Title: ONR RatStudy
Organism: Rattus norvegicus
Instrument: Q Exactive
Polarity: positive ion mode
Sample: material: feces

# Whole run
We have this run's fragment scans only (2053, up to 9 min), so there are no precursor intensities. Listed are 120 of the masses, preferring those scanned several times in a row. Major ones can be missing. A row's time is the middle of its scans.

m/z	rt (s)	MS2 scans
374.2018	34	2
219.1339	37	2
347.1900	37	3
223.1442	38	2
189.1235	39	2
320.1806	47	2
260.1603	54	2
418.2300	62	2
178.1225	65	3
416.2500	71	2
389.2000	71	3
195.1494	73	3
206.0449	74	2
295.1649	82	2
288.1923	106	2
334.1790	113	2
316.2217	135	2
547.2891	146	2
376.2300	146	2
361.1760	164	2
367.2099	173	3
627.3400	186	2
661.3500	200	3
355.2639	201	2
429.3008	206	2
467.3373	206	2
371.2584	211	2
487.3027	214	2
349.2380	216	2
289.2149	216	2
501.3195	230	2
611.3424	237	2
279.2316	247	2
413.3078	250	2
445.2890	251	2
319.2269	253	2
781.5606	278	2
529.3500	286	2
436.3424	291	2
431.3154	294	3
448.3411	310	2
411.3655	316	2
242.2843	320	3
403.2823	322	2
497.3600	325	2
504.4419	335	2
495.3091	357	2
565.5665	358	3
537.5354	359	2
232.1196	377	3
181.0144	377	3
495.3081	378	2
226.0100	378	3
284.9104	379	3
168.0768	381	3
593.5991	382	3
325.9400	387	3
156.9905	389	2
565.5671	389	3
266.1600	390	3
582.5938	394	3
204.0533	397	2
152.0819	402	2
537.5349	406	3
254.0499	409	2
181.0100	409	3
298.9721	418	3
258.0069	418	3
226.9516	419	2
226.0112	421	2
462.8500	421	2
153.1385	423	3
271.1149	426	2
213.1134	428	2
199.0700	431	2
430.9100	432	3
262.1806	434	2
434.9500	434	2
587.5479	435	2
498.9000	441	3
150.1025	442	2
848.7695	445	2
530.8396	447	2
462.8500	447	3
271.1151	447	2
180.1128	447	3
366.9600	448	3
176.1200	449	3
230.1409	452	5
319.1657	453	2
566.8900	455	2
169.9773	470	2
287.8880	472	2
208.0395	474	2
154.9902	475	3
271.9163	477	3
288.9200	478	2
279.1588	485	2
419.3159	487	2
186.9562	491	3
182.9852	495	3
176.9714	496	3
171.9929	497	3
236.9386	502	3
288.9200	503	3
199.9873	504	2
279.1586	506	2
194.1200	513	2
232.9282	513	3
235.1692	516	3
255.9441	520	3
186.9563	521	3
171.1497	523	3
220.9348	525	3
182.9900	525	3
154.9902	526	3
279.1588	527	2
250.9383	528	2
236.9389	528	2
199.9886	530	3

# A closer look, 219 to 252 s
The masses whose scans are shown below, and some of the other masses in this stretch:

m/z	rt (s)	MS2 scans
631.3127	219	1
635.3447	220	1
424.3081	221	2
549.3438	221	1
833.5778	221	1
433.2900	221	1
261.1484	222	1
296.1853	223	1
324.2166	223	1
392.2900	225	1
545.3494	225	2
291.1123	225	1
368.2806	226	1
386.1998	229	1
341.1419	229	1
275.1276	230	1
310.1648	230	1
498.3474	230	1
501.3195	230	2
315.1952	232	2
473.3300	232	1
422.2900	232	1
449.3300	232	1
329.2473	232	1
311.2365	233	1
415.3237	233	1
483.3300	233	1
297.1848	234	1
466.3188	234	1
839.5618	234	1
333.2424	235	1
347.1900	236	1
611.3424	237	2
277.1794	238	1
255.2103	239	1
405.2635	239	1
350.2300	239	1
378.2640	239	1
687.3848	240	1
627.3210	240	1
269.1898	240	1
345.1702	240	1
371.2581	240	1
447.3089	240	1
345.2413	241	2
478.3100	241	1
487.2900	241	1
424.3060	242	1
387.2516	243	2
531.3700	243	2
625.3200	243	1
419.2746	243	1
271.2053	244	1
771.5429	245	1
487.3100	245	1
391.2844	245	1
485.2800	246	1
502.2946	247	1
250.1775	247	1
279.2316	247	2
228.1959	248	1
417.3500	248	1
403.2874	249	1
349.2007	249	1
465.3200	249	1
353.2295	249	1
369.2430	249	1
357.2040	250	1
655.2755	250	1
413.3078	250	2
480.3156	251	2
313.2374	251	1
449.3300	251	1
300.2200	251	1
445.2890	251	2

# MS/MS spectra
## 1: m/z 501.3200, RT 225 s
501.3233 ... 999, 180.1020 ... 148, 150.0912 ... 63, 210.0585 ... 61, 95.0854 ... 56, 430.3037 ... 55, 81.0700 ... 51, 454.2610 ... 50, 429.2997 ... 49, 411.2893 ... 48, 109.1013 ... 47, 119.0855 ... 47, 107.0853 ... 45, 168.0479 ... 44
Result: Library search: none. Formula: undetermined. By mass alone: 119.0855 C9H11+, 109.1013 C8H13+, 107.0853 C8H11+, 95.0854 C7H11+, 81.0700 C6H9+.

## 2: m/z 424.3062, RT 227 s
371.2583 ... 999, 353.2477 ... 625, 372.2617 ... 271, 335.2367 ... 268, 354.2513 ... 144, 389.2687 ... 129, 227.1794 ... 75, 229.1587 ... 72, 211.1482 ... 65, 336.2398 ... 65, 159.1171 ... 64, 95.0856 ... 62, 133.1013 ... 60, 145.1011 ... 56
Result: [M+NH4]+ of C24H38O5; probably 3-Dehydrocholic acid, CC(CCC(=O)O)C1CCC2C3C(O)CC4CC(=O)CCC4(C)C3CC(O)C12C or a near isomer. (p = 0.86). Class: Steroids and steroid derivatives.
Annotated peaks: 389.2687: C24H37O4+; 371.2583: C24H35O3+; 353.2477: C24H33O2+; 335.2367: C24H31O+; 229.1587: C16H21O+; 227.1794: C17H23+; 211.1482: C16H19+; 159.1171: C12H15+; 145.1011: C11H13+; 133.1013: C10H13+; 95.0856: C7H11+
Candidates for C24H38O5 [M+NH4]+, with the chance of each: 3-Dehydrocholic acid, CC(CCC(=O)O)C1CCC2C3C(O)CC4CC(=O)CCC4(C)C3CC(O)C12C, p=0.39; other, p=0.61

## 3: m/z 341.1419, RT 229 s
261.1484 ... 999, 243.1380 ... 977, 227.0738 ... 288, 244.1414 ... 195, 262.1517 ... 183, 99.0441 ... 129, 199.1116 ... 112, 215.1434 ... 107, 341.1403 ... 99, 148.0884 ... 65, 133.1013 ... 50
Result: The ion is C17H25O5S+. Another ion of the same compound would help confirm this. (p = 0.93).
Annotated peaks: 341.1403: precursor; 261.1484: C16H21O3+; 243.1380: C16H19O2+; 227.0738: C11H15O3S+; 215.1434: C15H19O+; 199.1116: C14H15O+; 133.1013: C10H13+; 99.0441: C5H7O2+

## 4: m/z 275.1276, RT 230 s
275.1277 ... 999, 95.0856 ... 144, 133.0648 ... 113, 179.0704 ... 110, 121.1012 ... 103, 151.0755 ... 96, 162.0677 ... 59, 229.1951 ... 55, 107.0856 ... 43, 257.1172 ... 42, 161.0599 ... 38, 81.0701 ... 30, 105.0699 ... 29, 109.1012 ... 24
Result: The ion is C16H19O4+. (p = 1.00).
Annotated peaks: 275.1277: precursor; 257.1172: C16H17O3+; 179.0704: C10H11O3+; 162.0677: C10H10O2+•; 161.0599: C10H9O2+; 151.0755: C9H11O2+; 133.0648: C9H9O+; 121.1012: C9H13+; 109.1012: C8H13+; 107.0856: C8H11+; 105.0699: C8H9+; 95.0856: C7H11+; 81.0701: C6H9+

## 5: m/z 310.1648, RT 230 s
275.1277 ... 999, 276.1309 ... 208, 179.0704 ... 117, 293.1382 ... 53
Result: Ion formula probably C16H24NO5+. (p = 0.60).
Annotated peaks: 293.1382: C16H21O5+; 275.1277: C16H19O4+; 179.0704: C10H11O3+

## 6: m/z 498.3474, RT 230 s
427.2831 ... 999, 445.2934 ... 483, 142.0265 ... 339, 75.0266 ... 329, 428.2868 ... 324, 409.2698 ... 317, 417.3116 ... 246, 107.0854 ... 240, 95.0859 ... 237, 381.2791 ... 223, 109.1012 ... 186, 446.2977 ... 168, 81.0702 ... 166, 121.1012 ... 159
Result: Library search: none. Formula: undetermined. By mass alone: 121.1012 C9H13+, 109.1012 C8H13+, 107.0854 C8H11+, 95.0859 C7H11+, 81.0702 C6H9+.

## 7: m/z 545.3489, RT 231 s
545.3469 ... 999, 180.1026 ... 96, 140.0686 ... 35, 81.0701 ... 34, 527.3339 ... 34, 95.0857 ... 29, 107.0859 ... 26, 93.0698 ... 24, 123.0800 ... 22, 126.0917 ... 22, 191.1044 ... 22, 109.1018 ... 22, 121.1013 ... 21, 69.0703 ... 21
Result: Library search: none. Formula: undetermined. By mass alone: 126.0917 C7H12NO+, 121.1013 C9H13+, 109.1018 C8H13+, 107.0859 C8H11+, 95.0857 C7H11+, 93.0698 C7H9+, 81.0701 C6H9+, 69.0703 C5H9+.

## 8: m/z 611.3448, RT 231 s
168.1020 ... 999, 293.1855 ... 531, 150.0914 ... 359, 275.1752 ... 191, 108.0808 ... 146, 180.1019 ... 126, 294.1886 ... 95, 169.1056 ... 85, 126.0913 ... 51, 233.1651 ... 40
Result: Ion formula probably C33H47N4O7+. (p = 0.85). Class: Tetrapyrroles and derivatives.
Annotated peaks: 293.1855: C16H25N2O3+; 275.1752: C16H23N2O2+; 233.1651: C14H21N2O+; 180.1019: C10H14NO2+; 168.1020: C9H14NO2+; 150.0914: C9H12NO+; 126.0913: C7H12NO+; 108.0808: C7H10N+

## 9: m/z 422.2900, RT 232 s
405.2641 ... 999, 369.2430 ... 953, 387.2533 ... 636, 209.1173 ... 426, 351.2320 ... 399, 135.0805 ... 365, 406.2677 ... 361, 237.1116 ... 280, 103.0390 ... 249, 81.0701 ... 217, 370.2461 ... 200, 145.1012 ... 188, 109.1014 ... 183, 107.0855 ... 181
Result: C24H40NO5+; most likely C24H36O5 as [M+NH4]+. No structure assigned. (p = 0.96). Class: Steroids and steroid derivatives.
Annotated peaks: 405.2641: C24H37O5+; 387.2533: C24H35O4+; 369.2430: C24H33O3+; 351.2320: C24H31O2+; 237.1116: C13H17O4+; 209.1173: C12H17O3+; 145.1012: C11H13+; 135.0805: C9H11O+; 109.1014: C8H13+; 107.0855: C8H11+; 103.0390: C4H7O3+; 81.0701: C6H9+

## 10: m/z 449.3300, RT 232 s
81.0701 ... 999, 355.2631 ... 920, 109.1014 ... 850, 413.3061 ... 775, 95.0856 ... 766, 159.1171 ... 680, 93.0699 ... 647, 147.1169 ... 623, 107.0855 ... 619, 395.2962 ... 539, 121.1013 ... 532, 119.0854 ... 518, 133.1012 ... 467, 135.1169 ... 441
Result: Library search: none. Formula: undetermined. By mass alone: 159.1171 C12H15+, 147.1169 C11H15+, 135.1169 C10H15+, 133.1012 C10H13+, 121.1013 C9H13+, 119.0854 C9H11+, 109.1014 C8H13+, 107.0855 C8H11+, 95.0856 C7H11+, 93.0699 C7H9+, 81.0701 C6H9+.

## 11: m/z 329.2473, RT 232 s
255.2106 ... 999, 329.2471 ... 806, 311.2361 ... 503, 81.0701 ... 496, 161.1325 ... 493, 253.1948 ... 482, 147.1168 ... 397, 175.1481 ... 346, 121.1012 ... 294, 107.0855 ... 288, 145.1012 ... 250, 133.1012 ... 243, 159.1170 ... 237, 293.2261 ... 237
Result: The ion is C22H33O2+. (p = 1.00). Class: Steroids and steroid derivatives.
Annotated peaks: 329.2471: precursor; 311.2361: C22H31O+; 293.2261: C22H29+; 255.2106: C19H27+; 253.1948: C19H25+; 175.1481: C13H19+; 161.1325: C12H17+; 159.1170: C12H15+; 147.1168: C11H15+; 145.1012: C11H13+; 133.1012: C10H13+; 121.1012: C9H13+; 107.0855: C8H11+; 81.0701: C6H9+

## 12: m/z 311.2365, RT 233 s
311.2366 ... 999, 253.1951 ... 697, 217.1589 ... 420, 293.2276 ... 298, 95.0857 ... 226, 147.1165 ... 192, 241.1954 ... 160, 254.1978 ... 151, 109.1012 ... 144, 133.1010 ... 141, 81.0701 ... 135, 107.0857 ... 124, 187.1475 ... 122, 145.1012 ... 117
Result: The ion is C22H31O+. (p = 0.99).
Annotated peaks: 311.2366: precursor; 293.2276: C22H29+; 253.1951: C19H25+; 241.1954: C18H25+; 217.1589: C15H21O+; 187.1475: C14H19+; 147.1165: C11H15+; 145.1012: C11H13+; 133.1010: C10H13+; 109.1012: C8H13+; 107.0857: C8H11+; 95.0857: C7H11+; 81.0701: C6H9+

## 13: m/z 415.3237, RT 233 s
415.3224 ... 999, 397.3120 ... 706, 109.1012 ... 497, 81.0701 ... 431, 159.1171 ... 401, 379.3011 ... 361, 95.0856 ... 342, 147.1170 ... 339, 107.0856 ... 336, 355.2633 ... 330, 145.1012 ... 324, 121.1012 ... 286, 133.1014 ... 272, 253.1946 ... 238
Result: The ion is C27H43O3+. (p = 1.00). Class: Steroids and steroid derivatives.
Annotated peaks: 415.3224: precursor; 397.3120: C27H41O2+; 379.3011: C27H39O+; 355.2633: C24H35O2+; 253.1946: C19H25+; 159.1171: C12H15+; 147.1170: C11H15+; 145.1012: C11H13+; 133.1014: C10H13+; 121.1012: C9H13+; 109.1012: C8H13+; 107.0856: C8H11+; 95.0856: C7H11+; 81.0701: C6H9+

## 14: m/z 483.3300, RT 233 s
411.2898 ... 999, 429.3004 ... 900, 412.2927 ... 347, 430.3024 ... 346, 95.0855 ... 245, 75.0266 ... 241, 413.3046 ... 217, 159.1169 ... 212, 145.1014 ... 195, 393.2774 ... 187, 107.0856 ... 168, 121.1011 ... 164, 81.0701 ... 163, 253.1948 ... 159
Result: C27H47O7+; most likely C27H46O7 as [M+H]+. No structure assigned. (p = 0.95). Class: Steroids and steroid derivatives.
Annotated peaks: 429.3004: C27H41O4+; 411.2898: C27H39O3+; 393.2774: C27H37O2+; 253.1948: C19H25+; 159.1169: C12H15+; 145.1014: C11H13+; 121.1011: C9H13+; 107.0856: C8H11+; 95.0855: C7H11+; 81.0701: C6H9+

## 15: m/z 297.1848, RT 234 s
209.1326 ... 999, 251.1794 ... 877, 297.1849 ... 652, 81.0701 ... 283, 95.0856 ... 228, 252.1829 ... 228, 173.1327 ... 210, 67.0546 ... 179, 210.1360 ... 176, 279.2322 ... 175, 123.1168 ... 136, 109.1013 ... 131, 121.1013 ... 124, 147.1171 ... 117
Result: The ion is C20H25O2+. (p = 1.00).
Annotated peaks: 297.1849: precursor; 251.1794: C19H23+; 209.1326: C16H17+; 173.1327: C13H17+; 147.1171: C11H15+; 123.1168: C9H15+; 121.1013: C9H13+; 109.1013: C8H13+; 95.0856: C7H11+; 81.0701: C6H9+; 67.0546: C5H7+

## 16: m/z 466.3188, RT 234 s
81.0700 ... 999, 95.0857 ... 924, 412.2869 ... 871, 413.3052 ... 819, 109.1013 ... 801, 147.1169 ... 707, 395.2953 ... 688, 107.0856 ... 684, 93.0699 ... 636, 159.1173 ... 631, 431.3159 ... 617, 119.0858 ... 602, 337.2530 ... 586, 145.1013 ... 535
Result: Tentative: glycocholic acid (C26H43NO6, [M+H]+), C1CC2(C)C(CC1O)CC(O)C1C2CC(O)C2(C)C(C(C)CCC(=O)NCC(=O)O)CCC12, or a close isomer. Ambiguous: glycohyocholic acid (CC(CCC(=O)NCC(=O)O)C1CCC2C3C(O)C(O)C4CC(O)CCC4(C)C3CCC12C) fits too. Class: Lipids and lipid-like molecules / Steroids and steroid derivatives.
Annotated peaks: 412.2869: C26H38NO3+; 337.2530: C24H33O+; 159.1173: C12H15+; 147.1169: C11H15+; 145.1013: C11H13+; 119.0858: C9H11+; 109.1013: C8H13+; 107.0856: C8H11+; 95.0857: C7H11+; 93.0699: C7H9+; 81.0700: C6H9+

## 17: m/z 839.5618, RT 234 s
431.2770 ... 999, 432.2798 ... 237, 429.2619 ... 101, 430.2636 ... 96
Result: The ion is C48H80NaO10+. (p = 1.00) Class: Steroids and steroid derivatives.

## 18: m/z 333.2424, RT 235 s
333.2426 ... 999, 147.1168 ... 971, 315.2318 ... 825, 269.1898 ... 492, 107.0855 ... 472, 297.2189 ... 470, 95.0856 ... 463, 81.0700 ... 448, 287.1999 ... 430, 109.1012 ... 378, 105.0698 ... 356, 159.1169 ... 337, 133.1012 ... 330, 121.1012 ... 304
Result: The ion is C21H33O3+. (p = 1.00). Class: Steroids and steroid derivatives.
Annotated peaks: 333.2426: precursor; 315.2318: C21H31O2+; 287.1999: C19H27O2+; 269.1898: C19H25O+; 159.1169: C12H15+; 147.1168: C11H15+; 133.1012: C10H13+; 121.1012: C9H13+; 109.1012: C8H13+; 107.0855: C8H11+; 105.0698: C8H9+; 95.0856: C7H11+; 81.0700: C6H9+

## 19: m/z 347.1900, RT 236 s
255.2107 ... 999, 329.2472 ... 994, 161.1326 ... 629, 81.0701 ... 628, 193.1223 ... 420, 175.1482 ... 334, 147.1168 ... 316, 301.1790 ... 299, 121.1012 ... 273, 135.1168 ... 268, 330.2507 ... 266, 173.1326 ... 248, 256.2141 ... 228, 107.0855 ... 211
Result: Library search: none. Formula: undetermined. By mass alone: 173.1326 C13H17+, 161.1326 C12H17+, 147.1168 C11H15+, 135.1168 C10H15+, 121.1012 C9H13+, 107.0855 C8H11+, 81.0701 C6H9+.

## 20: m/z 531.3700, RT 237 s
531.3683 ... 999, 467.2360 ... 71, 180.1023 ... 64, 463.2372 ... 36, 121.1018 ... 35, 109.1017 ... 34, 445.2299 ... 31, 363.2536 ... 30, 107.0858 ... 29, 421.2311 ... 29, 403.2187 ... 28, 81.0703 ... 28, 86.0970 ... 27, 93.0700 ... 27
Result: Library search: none. Formula: undetermined. By mass alone: 121.1018 C9H13+, 109.1017 C8H13+, 107.0858 C8H11+, 93.0700 C7H9+, 86.0970 C5H12N+, 81.0703 C6H9+.

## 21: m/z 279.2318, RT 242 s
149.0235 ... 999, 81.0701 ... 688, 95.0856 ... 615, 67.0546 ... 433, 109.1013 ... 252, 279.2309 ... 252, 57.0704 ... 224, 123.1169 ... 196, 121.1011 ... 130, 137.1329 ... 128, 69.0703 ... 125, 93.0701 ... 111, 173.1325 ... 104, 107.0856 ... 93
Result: The ion is C18H31O2+. (p = 1.00). Class: Fatty Acyls.
Annotated peaks: 279.2309: precursor; 137.1329: C10H17+; 123.1169: C9H15+; 121.1011: C9H13+; 109.1013: C8H13+; 107.0856: C8H11+; 95.0856: C7H11+; 93.0701: C7H9+; 81.0701: C6H9+; 69.0703: C5H9+; 67.0546: C5H7+; 57.0704: C4H9+

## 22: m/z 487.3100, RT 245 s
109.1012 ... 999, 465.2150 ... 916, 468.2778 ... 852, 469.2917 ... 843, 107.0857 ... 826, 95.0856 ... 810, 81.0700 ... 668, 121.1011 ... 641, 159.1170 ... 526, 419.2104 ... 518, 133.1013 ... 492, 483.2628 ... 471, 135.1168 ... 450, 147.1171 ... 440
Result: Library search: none. Formula: undetermined. By mass alone: 159.1170 C12H15+, 147.1171 C11H15+, 135.1168 C10H15+, 133.1013 C10H13+, 121.1011 C9H13+, 109.1012 C8H13+, 107.0857 C8H11+, 95.0856 C7H11+, 81.0700 C6H9+.

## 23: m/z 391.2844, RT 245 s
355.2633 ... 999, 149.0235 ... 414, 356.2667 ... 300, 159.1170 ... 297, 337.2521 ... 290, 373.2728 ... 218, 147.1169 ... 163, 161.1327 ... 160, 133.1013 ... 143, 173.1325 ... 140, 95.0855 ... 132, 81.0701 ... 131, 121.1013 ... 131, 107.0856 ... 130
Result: [M+H]+ of C24H38O4; a weak lead is 12-Ketolithocholic acid, CC(CCC(=O)O)C1CCC2C3CCC4CC(O)CCC4(C)C3CC(=O)C12C or something close to it. (p = 0.70). Class: Steroids and steroid derivatives.
Annotated peaks: 373.2728: C24H37O3+; 355.2633: C24H35O2+; 337.2521: C24H33O+; 173.1325: C13H17+; 161.1327: C12H17+; 159.1170: C12H15+; 149.0235: C8H5O3+; 147.1169: C11H15+; 133.1013: C10H13+; 121.1013: C9H13+; 107.0856: C8H11+; 95.0855: C7H11+; 81.0701: C6H9+
Candidates for C24H38O4 [M+H]+, with the chance of each: 12-Ketolithocholic acid, CC(CCC(=O)O)C1CCC2C3CCC4CC(O)CCC4(C)C3CC(=O)C12C, p=0.14; 3beta-Hydroxy-11-oxo-5beta-cholan-24-oic Acid, CC(CCC(=O)O)C1CCC2C3CCC4CC(O)CCC4(C)C3C(=O)CC12C, p=0.12; 3alpha,7beta-Dihydroxy-5beta-chol-22-en-24-oic Acid, CC(C=CC(=O)O)C1CCC2C3C(O)CC4CC(O)CCC4(C)C3CCC12C, p=0.06; 7beta-Hydroxy-12-oxo-5beta-cholan-24-oic Acid, CC(CCC(=O)O)C1CCC2C3C(O)CC4CCCCC4(C)C3CC(=O)C12C, p=0.05; other, p=0.63

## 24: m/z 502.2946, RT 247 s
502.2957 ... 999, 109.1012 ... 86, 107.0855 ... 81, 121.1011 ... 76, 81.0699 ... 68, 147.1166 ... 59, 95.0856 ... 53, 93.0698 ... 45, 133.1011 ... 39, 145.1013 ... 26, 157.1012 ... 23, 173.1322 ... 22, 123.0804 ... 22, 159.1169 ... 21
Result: Ion formula probably C27H45NNaO4S+. Another ion of the same compound would help confirm this. (p = 0.66).
Annotated peaks: 502.2957: precursor; 173.1322: C13H17+; 159.1169: C12H15+; 157.1012: C12H13+; 147.1166: C11H15+; 145.1013: C11H13+; 133.1011: C10H13+; 123.0804: C8H11O+; 121.1011: C9H13+; 109.1012: C8H13+; 107.0855: C8H11+; 95.0856: C7H11+; 93.0698: C7H9+; 81.0699: C6H9+

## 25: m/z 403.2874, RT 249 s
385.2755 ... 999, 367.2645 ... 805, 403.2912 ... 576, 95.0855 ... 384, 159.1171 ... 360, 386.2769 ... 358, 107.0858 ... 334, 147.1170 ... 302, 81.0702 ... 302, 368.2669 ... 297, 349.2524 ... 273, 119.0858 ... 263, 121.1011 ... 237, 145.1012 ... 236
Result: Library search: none. Tentative formulas, best first: C22H43O4S+ 0.74. If right, neutral C22H42O4S, [M+H]+. If C22H43O4S+: assigned ions: 385.2755 C22H41O3S+, 367.2645 C22H39O2S+, 159.1171 C12H15+, 147.1170 C11H15+, 145.1012 C11H13+, 121.1011 C9H13+, 119.0858 C9H11+, 107.0858 C8H11+, 95.0855 C7H11+, 81.0702 C6H9+. Mass differences fit H2O to 385.2755.

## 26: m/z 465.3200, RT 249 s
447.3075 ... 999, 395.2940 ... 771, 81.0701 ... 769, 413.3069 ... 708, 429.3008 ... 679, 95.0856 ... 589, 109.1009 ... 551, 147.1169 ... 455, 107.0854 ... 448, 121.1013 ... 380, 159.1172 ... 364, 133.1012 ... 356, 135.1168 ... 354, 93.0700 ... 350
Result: Ion formula probably C27H45O6+. (p = 0.78).
Annotated peaks: 429.3008: C27H41O4+; 159.1172: C12H15+; 147.1169: C11H15+; 135.1168: C10H15+; 133.1012: C10H13+; 121.1013: C9H13+; 109.1009: C8H13+; 107.0854: C8H11+; 95.0856: C7H11+; 93.0700: C7H9+; 81.0701: C6H9+

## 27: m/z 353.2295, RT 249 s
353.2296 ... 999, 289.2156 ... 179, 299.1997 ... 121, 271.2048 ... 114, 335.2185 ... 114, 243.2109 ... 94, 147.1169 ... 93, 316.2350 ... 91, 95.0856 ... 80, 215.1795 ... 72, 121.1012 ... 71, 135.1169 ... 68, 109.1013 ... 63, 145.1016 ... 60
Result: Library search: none. Tentative formulas, best first: C18H34NaO5+ 0.36. Mass differences fit H2O to 335.2185. By mass alone: 147.1169 C11H15+, 145.1016 C11H13+, 135.1169 C10H15+, 121.1012 C9H13+, 109.1013 C8H13+, 95.0856 C7H11+.

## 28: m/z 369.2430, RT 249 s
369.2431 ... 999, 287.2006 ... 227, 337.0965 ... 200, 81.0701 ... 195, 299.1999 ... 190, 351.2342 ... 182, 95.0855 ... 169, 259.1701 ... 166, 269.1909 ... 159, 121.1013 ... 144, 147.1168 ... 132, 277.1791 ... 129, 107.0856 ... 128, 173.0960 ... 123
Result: Ion formula probably C24H33O3+. This scan alone may not settle the call. (p = 0.77).
Annotated peaks: 369.2431: precursor; 351.2342: C24H31O2+; 299.1999: C20H27O2+; 287.2006: C19H27O2+; 277.1791: C17H25O3+; 269.1909: C19H25O+; 259.1701: C17H23O2+; 173.0960: C12H13O+; 147.1168: C11H15+; 121.1013: C9H13+; 107.0856: C8H11+; 95.0855: C7H11+; 81.0701: C6H9+

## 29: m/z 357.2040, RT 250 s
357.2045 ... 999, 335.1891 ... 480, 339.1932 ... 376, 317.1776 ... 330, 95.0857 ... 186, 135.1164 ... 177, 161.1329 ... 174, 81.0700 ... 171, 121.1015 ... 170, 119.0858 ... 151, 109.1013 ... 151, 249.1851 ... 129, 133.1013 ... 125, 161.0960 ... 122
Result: C20H30NaO4+; most likely C20H30O4 as [M+Na]+. No structure assigned. (p = 0.89).
Annotated peaks: 357.2045: precursor; 339.1932: C20H28NaO3+; 249.1851: C16H25O2+; 161.1329: C12H17+; 161.0960: C11H13O+; 135.1164: C10H15+; 133.1013: C10H13+; 121.1015: C9H13+; 119.0858: C9H11+; 109.1013: C8H13+; 95.0857: C7H11+; 81.0700: C6H9+

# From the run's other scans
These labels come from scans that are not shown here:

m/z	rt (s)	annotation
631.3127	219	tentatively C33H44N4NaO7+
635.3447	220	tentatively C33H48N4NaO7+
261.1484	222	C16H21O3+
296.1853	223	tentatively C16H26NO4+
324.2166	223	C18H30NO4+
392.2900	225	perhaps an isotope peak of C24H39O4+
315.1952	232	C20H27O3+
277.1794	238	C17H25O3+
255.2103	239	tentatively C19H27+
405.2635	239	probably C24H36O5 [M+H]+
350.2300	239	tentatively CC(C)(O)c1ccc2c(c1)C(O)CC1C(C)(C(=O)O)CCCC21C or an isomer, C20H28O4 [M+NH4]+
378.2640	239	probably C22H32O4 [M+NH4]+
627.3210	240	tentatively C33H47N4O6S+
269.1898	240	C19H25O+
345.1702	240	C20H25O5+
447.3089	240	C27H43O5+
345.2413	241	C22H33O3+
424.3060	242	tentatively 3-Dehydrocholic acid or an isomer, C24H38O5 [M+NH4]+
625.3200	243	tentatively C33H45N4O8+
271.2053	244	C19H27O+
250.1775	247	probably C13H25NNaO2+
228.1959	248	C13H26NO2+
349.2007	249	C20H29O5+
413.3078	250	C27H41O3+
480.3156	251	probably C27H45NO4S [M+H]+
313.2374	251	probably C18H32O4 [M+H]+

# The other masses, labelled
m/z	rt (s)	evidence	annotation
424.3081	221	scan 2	likely 3-Dehydrocholic acid or an isomer, C24H38O5 [M+NH4]+
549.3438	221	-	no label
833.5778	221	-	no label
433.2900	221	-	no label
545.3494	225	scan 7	no label
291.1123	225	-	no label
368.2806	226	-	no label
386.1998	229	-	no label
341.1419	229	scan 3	probably C17H25O5S+
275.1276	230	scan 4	C16H19O4+
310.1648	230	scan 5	tentatively C16H24NO5+
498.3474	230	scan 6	no label
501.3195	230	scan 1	no label
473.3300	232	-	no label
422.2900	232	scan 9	probably C24H36O5 [M+NH4]+
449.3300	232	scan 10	no label
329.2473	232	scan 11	C22H33O2+
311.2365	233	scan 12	C22H31O+
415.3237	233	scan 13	C27H43O3+
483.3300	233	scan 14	probably C27H46O7 [M+H]+
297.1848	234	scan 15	C20H25O2+
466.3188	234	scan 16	tentatively glycocholic acid or an isomer, C26H43NO6 [M+H]+
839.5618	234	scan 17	C48H80NaO10+
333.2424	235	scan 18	C21H33O3+
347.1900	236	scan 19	no label
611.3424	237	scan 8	tentatively C33H47N4O7+
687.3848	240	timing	probably [2M+Na]+ of the molecule that gives 350.2300 (C20H28O4)
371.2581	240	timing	probably [M+H-2H2O]+ of the molecule that gives 424.3060 (tentatively 3-Dehydrocholic acid or an isomer)
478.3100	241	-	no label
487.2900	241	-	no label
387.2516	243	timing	probably [M+H-H2O]+ of the molecule that gives 405.2635 (C24H36O5)
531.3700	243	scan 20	no label
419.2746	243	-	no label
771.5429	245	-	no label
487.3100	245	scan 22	no label
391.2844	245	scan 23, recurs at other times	tentatively 12-Ketolithocholic acid or an isomer, C24H38O4 [M+H]+ (perhaps background, or a peak's tail)
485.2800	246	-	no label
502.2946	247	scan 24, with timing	probably [M+Na]+ of the molecule that gives 480.3156 (C27H45NO4S)
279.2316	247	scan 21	C18H31O2+
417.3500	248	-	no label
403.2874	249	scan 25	no label
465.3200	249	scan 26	tentatively C27H45O6+
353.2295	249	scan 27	no label
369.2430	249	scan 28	tentatively C24H33O3+
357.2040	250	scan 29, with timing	probably C20H30O4 [M+Na]+, though it may just be [M+2Na-H]+ of the molecule that gives 313.2374 (C18H32O4)
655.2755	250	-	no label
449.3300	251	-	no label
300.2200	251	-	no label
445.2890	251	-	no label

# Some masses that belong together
- At 239 s, 2 masses probably come from one molecule, C24H36O5: 405.2635 [M+H]+ and 387.2516 [M+H-H2O]+.
- At 239 s, 2 masses probably come from one molecule, tentatively CC(C)(O)c1ccc2c(c1)C(O)CC1C(C)(C(=O)O)CCCC21C or an isomer (C20H28O4): 350.2300 [M+NH4]+ and 687.3848 [2M+Na]+.
- At 242 s, 2 masses probably come from one molecule, tentatively 3-Dehydrocholic acid or an isomer (C24H38O5): 424.3060 [M+NH4]+ and 371.2581 [M+H-2H2O]+.
- At 251 s, 2 masses probably come from one molecule, C27H45NO4S: 480.3156 [M+H]+ and 502.2946 [M+Na]+.